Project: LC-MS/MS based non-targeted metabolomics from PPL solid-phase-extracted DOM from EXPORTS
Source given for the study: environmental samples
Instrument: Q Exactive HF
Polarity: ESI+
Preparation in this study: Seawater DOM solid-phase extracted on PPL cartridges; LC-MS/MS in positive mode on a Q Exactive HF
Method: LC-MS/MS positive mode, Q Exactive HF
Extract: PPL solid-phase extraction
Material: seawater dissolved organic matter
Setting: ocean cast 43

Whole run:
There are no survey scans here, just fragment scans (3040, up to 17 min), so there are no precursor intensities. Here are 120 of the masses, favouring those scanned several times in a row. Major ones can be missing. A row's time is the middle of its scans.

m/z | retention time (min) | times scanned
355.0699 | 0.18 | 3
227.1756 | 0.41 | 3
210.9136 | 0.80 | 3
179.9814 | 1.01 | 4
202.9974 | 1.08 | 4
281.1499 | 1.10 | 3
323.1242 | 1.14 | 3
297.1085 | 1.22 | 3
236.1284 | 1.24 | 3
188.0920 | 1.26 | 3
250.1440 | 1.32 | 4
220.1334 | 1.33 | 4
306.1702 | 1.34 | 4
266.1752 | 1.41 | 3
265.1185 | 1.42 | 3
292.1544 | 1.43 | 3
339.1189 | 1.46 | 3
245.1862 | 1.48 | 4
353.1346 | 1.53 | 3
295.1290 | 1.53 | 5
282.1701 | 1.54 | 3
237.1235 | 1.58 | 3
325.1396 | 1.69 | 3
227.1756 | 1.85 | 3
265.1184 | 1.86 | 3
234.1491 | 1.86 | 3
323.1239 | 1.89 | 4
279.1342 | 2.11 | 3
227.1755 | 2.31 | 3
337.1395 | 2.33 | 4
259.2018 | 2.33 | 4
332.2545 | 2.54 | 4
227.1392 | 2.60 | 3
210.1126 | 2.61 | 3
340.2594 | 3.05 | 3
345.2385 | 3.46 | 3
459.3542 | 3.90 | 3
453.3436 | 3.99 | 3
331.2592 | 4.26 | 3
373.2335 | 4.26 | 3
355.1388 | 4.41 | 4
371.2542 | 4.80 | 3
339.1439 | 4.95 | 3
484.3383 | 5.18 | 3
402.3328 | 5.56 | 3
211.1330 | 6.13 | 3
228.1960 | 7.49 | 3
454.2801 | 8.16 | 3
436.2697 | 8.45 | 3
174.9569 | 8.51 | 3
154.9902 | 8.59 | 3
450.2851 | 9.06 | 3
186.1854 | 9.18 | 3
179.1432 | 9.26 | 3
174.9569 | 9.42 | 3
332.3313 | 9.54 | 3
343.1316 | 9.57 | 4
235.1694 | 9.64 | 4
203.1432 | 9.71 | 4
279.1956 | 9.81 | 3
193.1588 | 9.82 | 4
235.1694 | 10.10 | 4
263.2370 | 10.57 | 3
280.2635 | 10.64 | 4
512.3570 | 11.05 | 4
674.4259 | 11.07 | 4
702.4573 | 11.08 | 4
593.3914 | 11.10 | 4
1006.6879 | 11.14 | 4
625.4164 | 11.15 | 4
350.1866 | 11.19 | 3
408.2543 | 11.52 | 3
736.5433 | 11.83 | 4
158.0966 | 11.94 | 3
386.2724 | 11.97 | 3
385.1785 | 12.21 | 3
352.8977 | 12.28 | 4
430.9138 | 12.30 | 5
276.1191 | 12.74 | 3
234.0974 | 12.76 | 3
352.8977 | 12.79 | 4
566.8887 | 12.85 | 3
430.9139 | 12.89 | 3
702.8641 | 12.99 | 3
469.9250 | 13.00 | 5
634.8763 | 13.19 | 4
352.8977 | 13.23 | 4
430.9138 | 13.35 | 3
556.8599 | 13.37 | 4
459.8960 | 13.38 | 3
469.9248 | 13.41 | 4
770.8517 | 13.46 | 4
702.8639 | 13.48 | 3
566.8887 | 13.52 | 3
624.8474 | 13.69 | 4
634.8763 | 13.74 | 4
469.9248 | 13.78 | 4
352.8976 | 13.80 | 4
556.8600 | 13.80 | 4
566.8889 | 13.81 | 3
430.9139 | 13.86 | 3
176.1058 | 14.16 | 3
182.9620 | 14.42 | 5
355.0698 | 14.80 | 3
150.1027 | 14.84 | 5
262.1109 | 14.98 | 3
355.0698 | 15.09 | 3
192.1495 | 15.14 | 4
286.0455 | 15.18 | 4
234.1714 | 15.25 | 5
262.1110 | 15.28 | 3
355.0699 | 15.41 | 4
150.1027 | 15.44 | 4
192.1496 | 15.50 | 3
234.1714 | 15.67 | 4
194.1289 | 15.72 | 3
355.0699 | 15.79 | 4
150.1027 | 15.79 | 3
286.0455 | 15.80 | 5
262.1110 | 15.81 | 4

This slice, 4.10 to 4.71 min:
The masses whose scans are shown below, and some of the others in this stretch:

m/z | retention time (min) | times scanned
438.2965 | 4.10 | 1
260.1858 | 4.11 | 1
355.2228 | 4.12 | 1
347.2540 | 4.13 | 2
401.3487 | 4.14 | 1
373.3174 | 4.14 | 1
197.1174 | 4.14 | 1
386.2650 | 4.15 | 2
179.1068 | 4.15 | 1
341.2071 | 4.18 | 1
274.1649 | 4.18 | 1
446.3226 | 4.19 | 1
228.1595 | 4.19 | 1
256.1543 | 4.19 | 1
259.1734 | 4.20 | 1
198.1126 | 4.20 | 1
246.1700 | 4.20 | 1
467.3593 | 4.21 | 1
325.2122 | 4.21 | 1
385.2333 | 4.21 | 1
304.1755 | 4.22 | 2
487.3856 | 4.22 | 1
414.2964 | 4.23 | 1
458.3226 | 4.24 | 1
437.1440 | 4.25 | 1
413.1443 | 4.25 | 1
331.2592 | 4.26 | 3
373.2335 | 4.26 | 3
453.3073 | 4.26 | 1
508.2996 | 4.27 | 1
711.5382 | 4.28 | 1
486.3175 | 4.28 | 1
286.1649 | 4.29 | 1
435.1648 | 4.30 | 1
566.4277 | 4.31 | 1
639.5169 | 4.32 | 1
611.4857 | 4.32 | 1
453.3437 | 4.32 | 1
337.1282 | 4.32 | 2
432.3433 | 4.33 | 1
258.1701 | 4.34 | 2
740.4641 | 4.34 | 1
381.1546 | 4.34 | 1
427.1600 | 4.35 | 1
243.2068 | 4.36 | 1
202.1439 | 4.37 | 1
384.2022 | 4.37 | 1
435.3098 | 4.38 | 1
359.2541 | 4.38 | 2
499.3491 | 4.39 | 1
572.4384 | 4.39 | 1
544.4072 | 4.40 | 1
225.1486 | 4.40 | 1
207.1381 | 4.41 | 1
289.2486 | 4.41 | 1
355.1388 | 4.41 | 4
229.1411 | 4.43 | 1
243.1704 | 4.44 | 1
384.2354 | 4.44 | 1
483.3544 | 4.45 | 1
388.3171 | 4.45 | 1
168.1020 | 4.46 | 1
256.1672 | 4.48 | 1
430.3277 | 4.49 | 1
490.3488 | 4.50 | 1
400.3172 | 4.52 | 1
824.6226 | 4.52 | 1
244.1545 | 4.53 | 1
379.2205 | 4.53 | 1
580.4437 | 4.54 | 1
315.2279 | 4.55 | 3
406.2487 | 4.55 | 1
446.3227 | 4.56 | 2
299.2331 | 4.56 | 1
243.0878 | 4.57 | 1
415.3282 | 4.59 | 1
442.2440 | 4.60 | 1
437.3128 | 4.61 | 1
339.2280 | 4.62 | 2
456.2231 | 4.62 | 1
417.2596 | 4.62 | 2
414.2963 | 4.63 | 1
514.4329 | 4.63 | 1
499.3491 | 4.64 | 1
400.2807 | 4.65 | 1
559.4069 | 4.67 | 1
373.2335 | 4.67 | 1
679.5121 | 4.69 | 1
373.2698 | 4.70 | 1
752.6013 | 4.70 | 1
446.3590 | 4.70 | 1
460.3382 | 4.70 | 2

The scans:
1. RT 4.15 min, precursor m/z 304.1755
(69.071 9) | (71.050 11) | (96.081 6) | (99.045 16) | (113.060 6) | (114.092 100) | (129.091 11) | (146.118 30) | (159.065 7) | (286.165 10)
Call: Assigned product ions: 286.165 C14H24NO5+, 146.118 C7H16NO2+, 129.091 C7H13O2+, 114.092 C6H12NO+, 99.045 C5H7O2+, 71.050 C4H7O+. C14H26NO6+; most likely C14H25NO6 as [M+H]+. No structure assigned. Likely class: Fatty Acyls.

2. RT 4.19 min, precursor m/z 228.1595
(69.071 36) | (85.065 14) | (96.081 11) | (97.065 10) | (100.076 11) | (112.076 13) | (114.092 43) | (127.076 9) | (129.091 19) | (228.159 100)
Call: Assigned ions: 129.091 C7H13O2+, 114.092 C6H12NO+, 112.076 C6H10NO+, 100.076 C5H10NO+, 85.065 C5H9O+, 69.071 C5H9+. Composition C12H22NO3+; not identified further.

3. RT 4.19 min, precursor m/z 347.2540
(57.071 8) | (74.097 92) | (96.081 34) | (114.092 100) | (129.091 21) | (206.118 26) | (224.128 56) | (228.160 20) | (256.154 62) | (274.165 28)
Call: Fragments: 129.091 C7H13O2+, 114.092 C6H12NO+, 96.081 C6H10N+, 74.097 C4H12N+. C17H35N2O5+; most likely C17H31NO5 as [M+NH4]+. No structure assigned. Likely class: Fatty Acyls.

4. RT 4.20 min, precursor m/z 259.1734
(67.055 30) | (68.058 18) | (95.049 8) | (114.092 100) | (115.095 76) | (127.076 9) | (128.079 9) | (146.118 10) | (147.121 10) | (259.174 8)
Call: Tentative composition C13H24NO4+. What was isolated is the M+1 isotope of that ion.

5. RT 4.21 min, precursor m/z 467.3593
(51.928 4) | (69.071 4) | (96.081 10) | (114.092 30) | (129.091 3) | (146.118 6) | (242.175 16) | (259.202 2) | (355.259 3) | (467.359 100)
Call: Small ions: 146.118 C7H16NO2+, 129.091 C7H13O2+, 114.092 C6H12NO+, 96.081 C6H10N+, 69.071 C5H9+. Candidate ion formulas, none certain: C25H47N4O4+, score 0.36. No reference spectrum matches.

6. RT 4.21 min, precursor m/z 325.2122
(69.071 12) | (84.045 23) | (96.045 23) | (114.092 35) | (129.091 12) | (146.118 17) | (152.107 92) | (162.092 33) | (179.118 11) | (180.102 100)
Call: Assigned product ions: 180.102 C10H14NO2+, 162.092 C10H12NO+, 152.107 C9H14NO+, 114.092 C6H12NO+, 96.045 C5H6NO+, 84.045 C4H6NO+. C17H29N2O4+; most likely C17H28N2O4 as [M+H]+. No structure assigned.
Possible structures for C17H28N2O4 [M+H]+ (probability):
COC(=O)CCCCCNC(=O)CCCCCN1CC=CC1=O (in silico) 11%
not listed 89%

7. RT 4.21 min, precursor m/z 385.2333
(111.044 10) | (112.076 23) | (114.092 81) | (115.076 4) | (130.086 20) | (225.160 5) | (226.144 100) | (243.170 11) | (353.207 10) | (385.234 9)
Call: Neutral losses: CH4O to 353.207. Peaks explained: 226.144 C12H20NO3+, 130.086 C6H12NO2+, 114.092 C6H12NO+, 112.076 C6H10NO+. Tentative composition C19H33N2O6+.

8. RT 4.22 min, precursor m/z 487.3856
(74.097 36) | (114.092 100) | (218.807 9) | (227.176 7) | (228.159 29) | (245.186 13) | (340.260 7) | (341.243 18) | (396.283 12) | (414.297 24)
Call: Small ions: 114.092 C6H12NO+, 74.097 C4H12N+. Candidate ion formulas, none certain: C25H51N4O5+, score 0.14. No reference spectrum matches.

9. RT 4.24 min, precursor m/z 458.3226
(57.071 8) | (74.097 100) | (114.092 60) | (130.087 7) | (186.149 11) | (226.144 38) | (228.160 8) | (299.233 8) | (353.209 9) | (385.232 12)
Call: Peaks explained: 226.144 C12H20NO3+, 114.092 C6H12NO+, 74.097 C4H12N+. [M+H]+ of C23H43N3O6; a weak lead is CC(C)(C)OC(=O)NCCCCCC(=O)NCCCCCC(=O)NCCCCCC(=O)O or something close to it.

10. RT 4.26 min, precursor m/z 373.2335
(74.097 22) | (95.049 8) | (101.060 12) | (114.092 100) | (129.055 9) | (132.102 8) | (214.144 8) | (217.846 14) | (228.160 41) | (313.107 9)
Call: Assigned product ions: 228.160 C12H22NO3+, 114.092 C6H12NO+, 101.060 C5H9O2+, 74.097 C4H12N+. C18H33N2O6+; most likely C18H32N2O6 as [M+H]+. No structure assigned.
Possible structures for C18H32N2O6 [M+H]+ (probability):
O=C(O)CCCCCNC(=O)CCCCC(=O)NCCCCCC(=O)O 10%
not listed 90%

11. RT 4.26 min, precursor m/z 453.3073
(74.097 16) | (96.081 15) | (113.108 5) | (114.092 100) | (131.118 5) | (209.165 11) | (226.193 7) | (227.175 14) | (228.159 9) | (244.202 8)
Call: Peaks explained: 226.193 C12H24N3O+, 209.165 C12H21N2O+, 114.092 C6H12NO+, 113.108 C6H13N2+, 96.081 C6H10N+, 74.097 C4H12N+. Tentative composition C23H41N4O5+.
Possible structures for C23H40N4O5 [M+H]+ (probability):
CC1CC(=O)N(CCCCCC(=O)NCCCCCC(=O)NCCCCCC(N)=O)C1=O (in silico) 11%
not listed 89%

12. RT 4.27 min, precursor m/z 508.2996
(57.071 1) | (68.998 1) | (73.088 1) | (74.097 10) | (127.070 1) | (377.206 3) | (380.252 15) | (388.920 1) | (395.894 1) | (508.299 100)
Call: Composition C24H43N3NaO7+; not identified further. This ion alone may not settle the call.

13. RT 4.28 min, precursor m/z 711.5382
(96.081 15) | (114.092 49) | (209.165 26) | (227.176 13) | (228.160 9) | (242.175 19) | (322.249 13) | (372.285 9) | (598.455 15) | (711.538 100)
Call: Assigned ions: 242.175 C13H24NO3+, 209.165 C12H21N2O+, 114.092 C6H12NO+. C37H71N6O7+; most likely C37H70N6O7 as [M+H]+. No structure assigned.
Possible structures for C37H70N6O7 [M+H]+ (probability):
COC(=O)CCCCCNC(=O)CCCCCNC(=O)CCCCCNC(=O)CCCCCNC(=O)CCCCCNC(=O)CCCCCN (in silico) 17%
not listed 83%

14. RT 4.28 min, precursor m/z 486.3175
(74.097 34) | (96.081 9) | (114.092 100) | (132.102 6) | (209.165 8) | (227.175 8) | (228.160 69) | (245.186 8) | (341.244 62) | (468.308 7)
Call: Fragments: 228.160 C12H22NO3+, 227.175 C12H23N2O2+, 209.165 C12H21N2O+, 114.092 C6H12NO+, 96.081 C6H10N+, 74.097 C4H12N+. [M+H]+ of C24H43N3O7, probably O=C(O)CCCCCNC(=O)CCCCCNC(=O)CCCCCNC(=O)CCCCC(=O)O. Likely class: Carboxylic acids and derivatives.
Possible structures for C24H43N3O7 [M+H]+ (probability):
O=C(O)CCCCCNC(=O)CCCCCNC(=O)CCCCCNC(=O)CCCCC(=O)O 72%
not listed 28%

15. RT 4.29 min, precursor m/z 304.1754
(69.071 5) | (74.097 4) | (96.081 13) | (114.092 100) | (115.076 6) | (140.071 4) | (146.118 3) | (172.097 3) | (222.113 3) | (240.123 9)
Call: C14H26NO6+; most likely C14H25NO6 as [M+H]+. No structure assigned.

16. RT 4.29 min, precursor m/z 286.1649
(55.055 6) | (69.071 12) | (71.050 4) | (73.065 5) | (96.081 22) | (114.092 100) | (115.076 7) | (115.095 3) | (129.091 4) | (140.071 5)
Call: Appears at about the same time as scan 1, and together they fit one molecule, C14H25NO6, as [M+H]+ there and [M+H-H2O]+ here. So this ion is probably C14H24NO5+.

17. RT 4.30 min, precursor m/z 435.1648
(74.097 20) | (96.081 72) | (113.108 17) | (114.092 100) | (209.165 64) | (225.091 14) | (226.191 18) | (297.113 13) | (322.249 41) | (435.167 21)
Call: Tentative composition C22H27O9+. A better scan would help confirm this. Some main peaks are unassigned, so the spectrum may be mixed.

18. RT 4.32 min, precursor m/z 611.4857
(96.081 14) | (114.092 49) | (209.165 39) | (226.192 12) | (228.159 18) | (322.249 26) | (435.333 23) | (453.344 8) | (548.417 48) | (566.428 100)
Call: Small ions: 114.092 C6H12NO+, 96.081 C6H10N+. Formula: undetermined. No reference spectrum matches.

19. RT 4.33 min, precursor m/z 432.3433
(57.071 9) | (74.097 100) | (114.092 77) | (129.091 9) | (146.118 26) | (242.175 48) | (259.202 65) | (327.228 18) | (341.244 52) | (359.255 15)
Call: Small ions: 146.118 C7H16NO2+, 129.091 C7H13O2+, 114.092 C6H12NO+, 74.097 C4H12N+. Candidate ion formulas, none certain: C22H46N3O5+, score 0.48. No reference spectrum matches.

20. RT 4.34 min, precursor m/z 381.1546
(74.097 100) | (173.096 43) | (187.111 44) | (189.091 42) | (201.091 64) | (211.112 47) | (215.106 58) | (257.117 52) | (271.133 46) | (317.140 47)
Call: Neutral losses: CH2O2 + H2O to 317.140, C6H12O6 to 201.091. Assigned ions: 317.140 C18H21O5+, 271.133 C17H19O3+, 257.117 C16H17O3+, 211.112 C15H15O+, 201.091 C13H13O2+, 187.111 C13H15O+. C19H25O8+; most likely C19H24O8 as [M+H]+. No structure assigned.

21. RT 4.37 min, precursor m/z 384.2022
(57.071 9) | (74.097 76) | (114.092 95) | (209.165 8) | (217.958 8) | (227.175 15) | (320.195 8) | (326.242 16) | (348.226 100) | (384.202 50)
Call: Tentative composition C19H30NO7+. A better scan would help confirm this.

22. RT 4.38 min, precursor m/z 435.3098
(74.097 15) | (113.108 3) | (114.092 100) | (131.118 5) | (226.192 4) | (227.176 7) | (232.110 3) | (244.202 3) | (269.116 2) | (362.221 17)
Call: Small ions: 131.118 C6H15N2O+, 114.092 C6H12NO+, 74.097 C4H12N+. Formula: undetermined. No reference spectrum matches.

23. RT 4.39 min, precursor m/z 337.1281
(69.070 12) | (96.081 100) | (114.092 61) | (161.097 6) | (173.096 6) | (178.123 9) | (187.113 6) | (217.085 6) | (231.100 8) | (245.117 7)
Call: Composition C17H21O7+; not identified further. A better scan would help confirm this. Some main peaks are unassigned, so the spectrum may be mixed.

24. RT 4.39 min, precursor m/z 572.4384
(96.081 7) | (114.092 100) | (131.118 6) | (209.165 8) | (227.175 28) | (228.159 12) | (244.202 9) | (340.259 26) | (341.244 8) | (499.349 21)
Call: Small ions: 131.118 C6H15N2O+, 114.092 C6H12NO+, 96.081 C6H10N+. Formula: undetermined. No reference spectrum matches.

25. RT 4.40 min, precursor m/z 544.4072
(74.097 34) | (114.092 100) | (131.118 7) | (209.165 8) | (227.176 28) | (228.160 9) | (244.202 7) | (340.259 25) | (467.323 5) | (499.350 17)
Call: Small ions: 131.118 C6H15N2O+, 114.092 C6H12NO+, 74.097 C4H12N+. Formula: undetermined. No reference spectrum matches.

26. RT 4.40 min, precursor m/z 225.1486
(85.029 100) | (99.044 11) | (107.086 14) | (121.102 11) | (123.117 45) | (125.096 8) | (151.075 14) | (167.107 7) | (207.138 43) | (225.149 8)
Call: Assigned product ions: 123.117 C9H15+, 85.029 C4H5O2+. Composition C13H21O3+; not identified further.

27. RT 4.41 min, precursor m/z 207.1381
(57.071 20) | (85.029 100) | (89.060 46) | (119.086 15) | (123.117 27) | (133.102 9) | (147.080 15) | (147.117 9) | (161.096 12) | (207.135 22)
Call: Fragments: 123.117 C9H15+, 85.029 C4H5O2+, 57.071 C4H9+. Composition C13H19O2+; not identified further.

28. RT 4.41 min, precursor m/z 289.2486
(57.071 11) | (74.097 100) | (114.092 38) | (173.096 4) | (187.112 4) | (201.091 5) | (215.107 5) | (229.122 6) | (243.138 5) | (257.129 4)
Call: Small ions: 114.092 C6H12NO+, 74.097 C4H12N+. Candidate ion formulas, none certain: C15H33N2O3+, score 0.45. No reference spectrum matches.

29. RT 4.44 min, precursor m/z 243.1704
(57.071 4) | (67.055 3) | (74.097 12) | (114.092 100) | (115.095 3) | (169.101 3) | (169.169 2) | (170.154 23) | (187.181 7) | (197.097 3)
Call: Fragments: 187.181 C10H23N2O+, 170.154 C10H20NO+, 114.092 C6H12NO+, 74.097 C4H12N+. C12H23N2O3+; most likely C12H22N2O3 as [M+H]+. No structure assigned.

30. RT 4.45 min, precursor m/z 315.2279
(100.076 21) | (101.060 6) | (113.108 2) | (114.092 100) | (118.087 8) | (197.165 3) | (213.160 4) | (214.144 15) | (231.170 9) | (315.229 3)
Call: Assigned product ions: 214.144 C11H20NO3+, 114.092 C6H12NO+, 100.076 C5H10NO+. C16H31N2O4+; most likely C16H30N2O4 as [M+H]+. No structure assigned. Likely class: Fatty Acyls.

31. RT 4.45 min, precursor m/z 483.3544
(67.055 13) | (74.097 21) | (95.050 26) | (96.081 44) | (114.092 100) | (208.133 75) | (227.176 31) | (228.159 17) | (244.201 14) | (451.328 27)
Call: C25H47N4O5+; most likely C25H46N4O5 as [M+H]+. No structure assigned.

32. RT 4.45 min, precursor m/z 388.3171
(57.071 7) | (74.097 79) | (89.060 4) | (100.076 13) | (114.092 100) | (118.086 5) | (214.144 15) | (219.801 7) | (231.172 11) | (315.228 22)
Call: Small ions: 114.092 C6H12NO+, 100.076 C5H10NO+, 74.097 C4H12N+. Candidate ion formulas, none certain: C20H42N3O4+, score 0.11. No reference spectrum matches.

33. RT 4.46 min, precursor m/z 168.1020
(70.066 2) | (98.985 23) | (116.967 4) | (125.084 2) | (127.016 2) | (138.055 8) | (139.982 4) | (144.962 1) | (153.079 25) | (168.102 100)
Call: Fragment formulas: 138.055 C7H8NO2+, 70.066 C4H8N+. Composition C9H14NO2+; not identified further.

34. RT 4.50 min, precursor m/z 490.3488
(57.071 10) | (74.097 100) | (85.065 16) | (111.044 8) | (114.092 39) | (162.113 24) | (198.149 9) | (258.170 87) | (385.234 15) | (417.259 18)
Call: Small ions: 114.092 C6H12NO+, 111.044 C6H7O2+, 85.065 C5H9O+, 74.097 C4H12N+. Formula: undetermined. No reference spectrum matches.

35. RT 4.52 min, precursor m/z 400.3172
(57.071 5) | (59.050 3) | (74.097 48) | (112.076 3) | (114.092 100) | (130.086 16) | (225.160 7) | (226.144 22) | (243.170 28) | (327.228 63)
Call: Fragment formulas: 114.092 C6H12NO+, 74.097 C4H12N+. Tentative composition C21H42N3O4+.

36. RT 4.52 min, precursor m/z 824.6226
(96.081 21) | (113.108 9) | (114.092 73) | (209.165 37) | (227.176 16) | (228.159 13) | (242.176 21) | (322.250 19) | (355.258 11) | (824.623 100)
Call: Fragments: 322.250 C18H32N3O2+, 242.176 C13H24NO3+, 227.176 C12H23N2O2+, 209.165 C12H21N2O+, 114.092 C6H12NO+, 96.081 C6H10N+. Tentative composition C43H82N7O8+.
Possible structures for C43H81N7O8 [M+H]+ (probability):
COC(=O)CCCCCNC(=O)CCCCCNC(=O)CCCCCNC(=O)CCCCCNC(=O)CCCCCNC(=O)CCCCCNC(=O)CCCCCN (in silico) 10%
not listed 90%

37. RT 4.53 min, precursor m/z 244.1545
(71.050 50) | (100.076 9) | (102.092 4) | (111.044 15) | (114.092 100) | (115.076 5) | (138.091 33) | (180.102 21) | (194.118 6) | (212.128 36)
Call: Assigned ions: 114.092 C6H12NO+, 71.050 C4H7O+. Composition C12H22NO4+; not identified further.

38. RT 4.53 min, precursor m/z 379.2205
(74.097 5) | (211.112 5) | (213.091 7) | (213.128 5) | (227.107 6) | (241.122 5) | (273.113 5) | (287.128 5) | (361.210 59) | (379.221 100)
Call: Neutral losses: H2O to 361.210. Formula: undetermined. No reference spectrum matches.

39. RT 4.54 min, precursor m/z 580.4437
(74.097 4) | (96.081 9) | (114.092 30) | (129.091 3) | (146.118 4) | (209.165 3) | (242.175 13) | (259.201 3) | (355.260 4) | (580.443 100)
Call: Small ions: 146.118 C7H16NO2+, 129.091 C7H13O2+, 114.092 C6H12NO+, 96.081 C6H10N+, 74.097 C4H12N+. Formula: undetermined. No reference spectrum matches.

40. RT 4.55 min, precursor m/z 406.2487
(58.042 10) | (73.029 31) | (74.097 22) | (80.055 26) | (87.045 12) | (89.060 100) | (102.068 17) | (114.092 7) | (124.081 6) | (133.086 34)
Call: Small ions: 133.086 C6H13O3+, 89.060 C4H9O2+, 87.045 C4H7O2+, 74.097 C4H12N+, 73.029 C3H5O2+. Formula: undetermined. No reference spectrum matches.

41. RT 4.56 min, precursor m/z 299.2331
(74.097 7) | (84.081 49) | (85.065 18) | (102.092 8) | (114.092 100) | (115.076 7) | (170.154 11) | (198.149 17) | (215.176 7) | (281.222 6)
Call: Fragment formulas: 114.092 C6H12NO+, 84.081 C5H10N+. C16H31N2O3+; most likely C16H30N2O3 as [M+H]+. No structure assigned.

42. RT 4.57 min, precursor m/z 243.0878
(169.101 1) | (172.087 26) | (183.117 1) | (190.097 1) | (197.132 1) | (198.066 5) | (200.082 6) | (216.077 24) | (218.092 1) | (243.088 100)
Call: Losses: CHN (hydrogen cyanide) to 216.077. Putatively lumichrome (C12H10N4O2, [M+H]+): Cc1cc2nc3[nH]c(=O)[nH]c(=O)c3nc2cc1C No standard was run, so an isomer is possible.

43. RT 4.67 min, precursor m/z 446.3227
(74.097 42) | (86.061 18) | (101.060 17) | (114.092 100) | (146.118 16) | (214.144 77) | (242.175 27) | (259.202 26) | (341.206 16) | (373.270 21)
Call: Composition C22H44N3O6+; not identified further. This ion alone may not settle the call.

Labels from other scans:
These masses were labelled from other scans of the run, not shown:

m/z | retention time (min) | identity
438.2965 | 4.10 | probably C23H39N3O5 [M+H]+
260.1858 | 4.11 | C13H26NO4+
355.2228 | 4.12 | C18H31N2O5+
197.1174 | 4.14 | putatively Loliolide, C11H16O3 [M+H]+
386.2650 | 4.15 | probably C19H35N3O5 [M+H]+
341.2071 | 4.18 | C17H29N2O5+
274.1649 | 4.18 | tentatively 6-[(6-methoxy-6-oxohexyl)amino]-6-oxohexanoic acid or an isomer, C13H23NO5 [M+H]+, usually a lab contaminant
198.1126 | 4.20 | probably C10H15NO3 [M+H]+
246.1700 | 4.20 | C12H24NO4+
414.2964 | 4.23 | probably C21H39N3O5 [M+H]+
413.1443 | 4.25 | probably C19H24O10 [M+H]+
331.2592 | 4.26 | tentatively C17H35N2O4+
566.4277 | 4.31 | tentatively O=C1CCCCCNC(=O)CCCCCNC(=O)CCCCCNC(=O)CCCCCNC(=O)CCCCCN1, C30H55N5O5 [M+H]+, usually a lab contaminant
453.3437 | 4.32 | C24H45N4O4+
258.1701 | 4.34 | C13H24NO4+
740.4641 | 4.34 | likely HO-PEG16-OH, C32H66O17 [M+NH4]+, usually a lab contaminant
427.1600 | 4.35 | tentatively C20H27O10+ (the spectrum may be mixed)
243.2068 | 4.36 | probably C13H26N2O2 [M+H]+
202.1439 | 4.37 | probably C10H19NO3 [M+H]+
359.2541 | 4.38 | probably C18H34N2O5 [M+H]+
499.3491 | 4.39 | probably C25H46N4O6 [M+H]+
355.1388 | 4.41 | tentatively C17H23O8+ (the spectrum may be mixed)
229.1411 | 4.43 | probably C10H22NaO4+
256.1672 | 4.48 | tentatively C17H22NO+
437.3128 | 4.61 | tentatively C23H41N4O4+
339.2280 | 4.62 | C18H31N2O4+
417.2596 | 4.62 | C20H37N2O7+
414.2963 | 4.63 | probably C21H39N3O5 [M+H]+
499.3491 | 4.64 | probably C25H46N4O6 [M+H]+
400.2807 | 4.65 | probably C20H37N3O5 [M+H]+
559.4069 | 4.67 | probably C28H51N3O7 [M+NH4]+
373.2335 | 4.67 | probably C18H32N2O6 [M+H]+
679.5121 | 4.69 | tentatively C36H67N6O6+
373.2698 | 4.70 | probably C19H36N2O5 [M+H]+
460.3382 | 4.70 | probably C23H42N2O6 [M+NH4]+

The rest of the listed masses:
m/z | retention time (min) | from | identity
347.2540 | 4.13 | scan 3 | probably C17H31NO5 [M+NH4]+
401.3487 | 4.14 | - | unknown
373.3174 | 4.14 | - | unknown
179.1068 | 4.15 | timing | probably [M+H-H2O]+ of the molecule that gives 197.1174 (putatively Loliolide)
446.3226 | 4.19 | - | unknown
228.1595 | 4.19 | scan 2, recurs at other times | C12H22NO3+ (perhaps background, or a peak's tail)
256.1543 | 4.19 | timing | probably [M+H-H2O]+ of the molecule that gives 274.1649 (C13H23NO5), usually a lab contaminant
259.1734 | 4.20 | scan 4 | perhaps an isotope peak of C13H24NO4+
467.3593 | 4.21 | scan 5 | unknown
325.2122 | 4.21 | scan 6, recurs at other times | probably C17H28N2O4 [M+H]+ (perhaps background, or a peak's tail)
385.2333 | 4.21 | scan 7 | tentatively C19H33N2O6+
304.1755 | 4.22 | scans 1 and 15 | probably C14H25NO6 [M+H]+
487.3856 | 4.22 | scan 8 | unknown
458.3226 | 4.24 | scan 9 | tentatively CC(C)(C)OC(=O)NCCCCCC(=O)NCCCCCC(=O)NCCCCCC(=O)O or an isomer, C23H43N3O6 [M+H]+
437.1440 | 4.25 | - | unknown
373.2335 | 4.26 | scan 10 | probably C18H32N2O6 [M+H]+
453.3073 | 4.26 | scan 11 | tentatively C23H41N4O5+
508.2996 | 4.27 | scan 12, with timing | probably [M+Na]+ of the molecule that gives 486.3175 (C24H43N3O7), usually a lab contaminant
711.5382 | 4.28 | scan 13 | probably C37H70N6O7 [M+H]+
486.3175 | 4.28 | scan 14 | likely O=C(O)CCCCCNC(=O)CCCCCNC(=O)CCCCCNC(=O)CCCCC(=O)O, C24H43N3O7 [M+H]+, usually a lab contaminant
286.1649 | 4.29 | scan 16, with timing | probably [M+H-H2O]+ of the molecule that gives 304.1755 (C14H25NO6)
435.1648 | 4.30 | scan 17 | tentatively C22H27O9+ (the spectrum may be mixed)
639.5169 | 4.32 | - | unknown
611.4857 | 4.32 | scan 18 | unknown
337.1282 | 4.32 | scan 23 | probably C17H21O7+ (the spectrum may be mixed)
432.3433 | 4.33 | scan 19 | unknown
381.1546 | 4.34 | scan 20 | probably C19H24O8 [M+H]+
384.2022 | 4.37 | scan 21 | tentatively C19H30NO7+
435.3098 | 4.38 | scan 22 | unknown
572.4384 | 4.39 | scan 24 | unknown
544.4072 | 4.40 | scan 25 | unknown
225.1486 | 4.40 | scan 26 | C13H21O3+
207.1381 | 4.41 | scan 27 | C13H19O2+
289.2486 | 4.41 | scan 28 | unknown
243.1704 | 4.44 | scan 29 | probably C12H22N2O3 [M+H]+
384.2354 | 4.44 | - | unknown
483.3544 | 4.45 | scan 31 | probably C25H46N4O5 [M+H]+
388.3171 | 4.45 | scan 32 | unknown
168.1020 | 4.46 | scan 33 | C9H14NO2+
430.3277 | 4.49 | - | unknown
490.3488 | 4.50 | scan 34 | unknown
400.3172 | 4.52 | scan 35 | tentatively C21H42N3O4+
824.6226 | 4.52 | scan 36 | tentatively C43H82N7O8+
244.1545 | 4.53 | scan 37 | C12H22NO4+
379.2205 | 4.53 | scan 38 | unknown
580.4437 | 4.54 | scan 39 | unknown
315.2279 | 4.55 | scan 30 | probably C16H30N2O4 [M+H]+
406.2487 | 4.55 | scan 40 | unknown
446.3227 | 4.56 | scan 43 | probably C22H44N3O6+
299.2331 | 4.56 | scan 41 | probably C16H30N2O3 [M+H]+
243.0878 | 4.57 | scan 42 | putatively lumichrome, C12H10N4O2 [M+H]+
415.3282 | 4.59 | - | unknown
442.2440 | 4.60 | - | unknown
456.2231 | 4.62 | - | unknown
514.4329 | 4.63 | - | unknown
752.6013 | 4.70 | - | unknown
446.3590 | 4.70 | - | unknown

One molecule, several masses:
- At 4.14 min, 2 masses probably come from one molecule, putatively Loliolide (C11H16O3): 197.1174 [M+H]+ and 179.1068 [M+H-H2O]+.
- At 4.18 min, 2 masses probably come from one molecule, tentatively 6-[(6-methoxy-6-oxohexyl)amino]-6-oxohexanoic acid or an isomer (C13H23NO5), usually a lab contaminant: 274.1649 [M+H]+ and 256.1543 [M+H-H2O]+.
- At 4.22 min, 2 masses probably come from one molecule, C14H25NO6: 304.1755 [M+H]+ and 286.1649 [M+H-H2O]+.
- At 4.28 min, 2 masses probably come from one molecule, likely O=C(O)CCCCCNC(=O)CCCCCNC(=O)CCCCCNC(=O)CCCCC(=O)O (C24H43N3O7), usually a lab contaminant: 486.3175 [M+H]+ and 508.2996 [M+Na]+.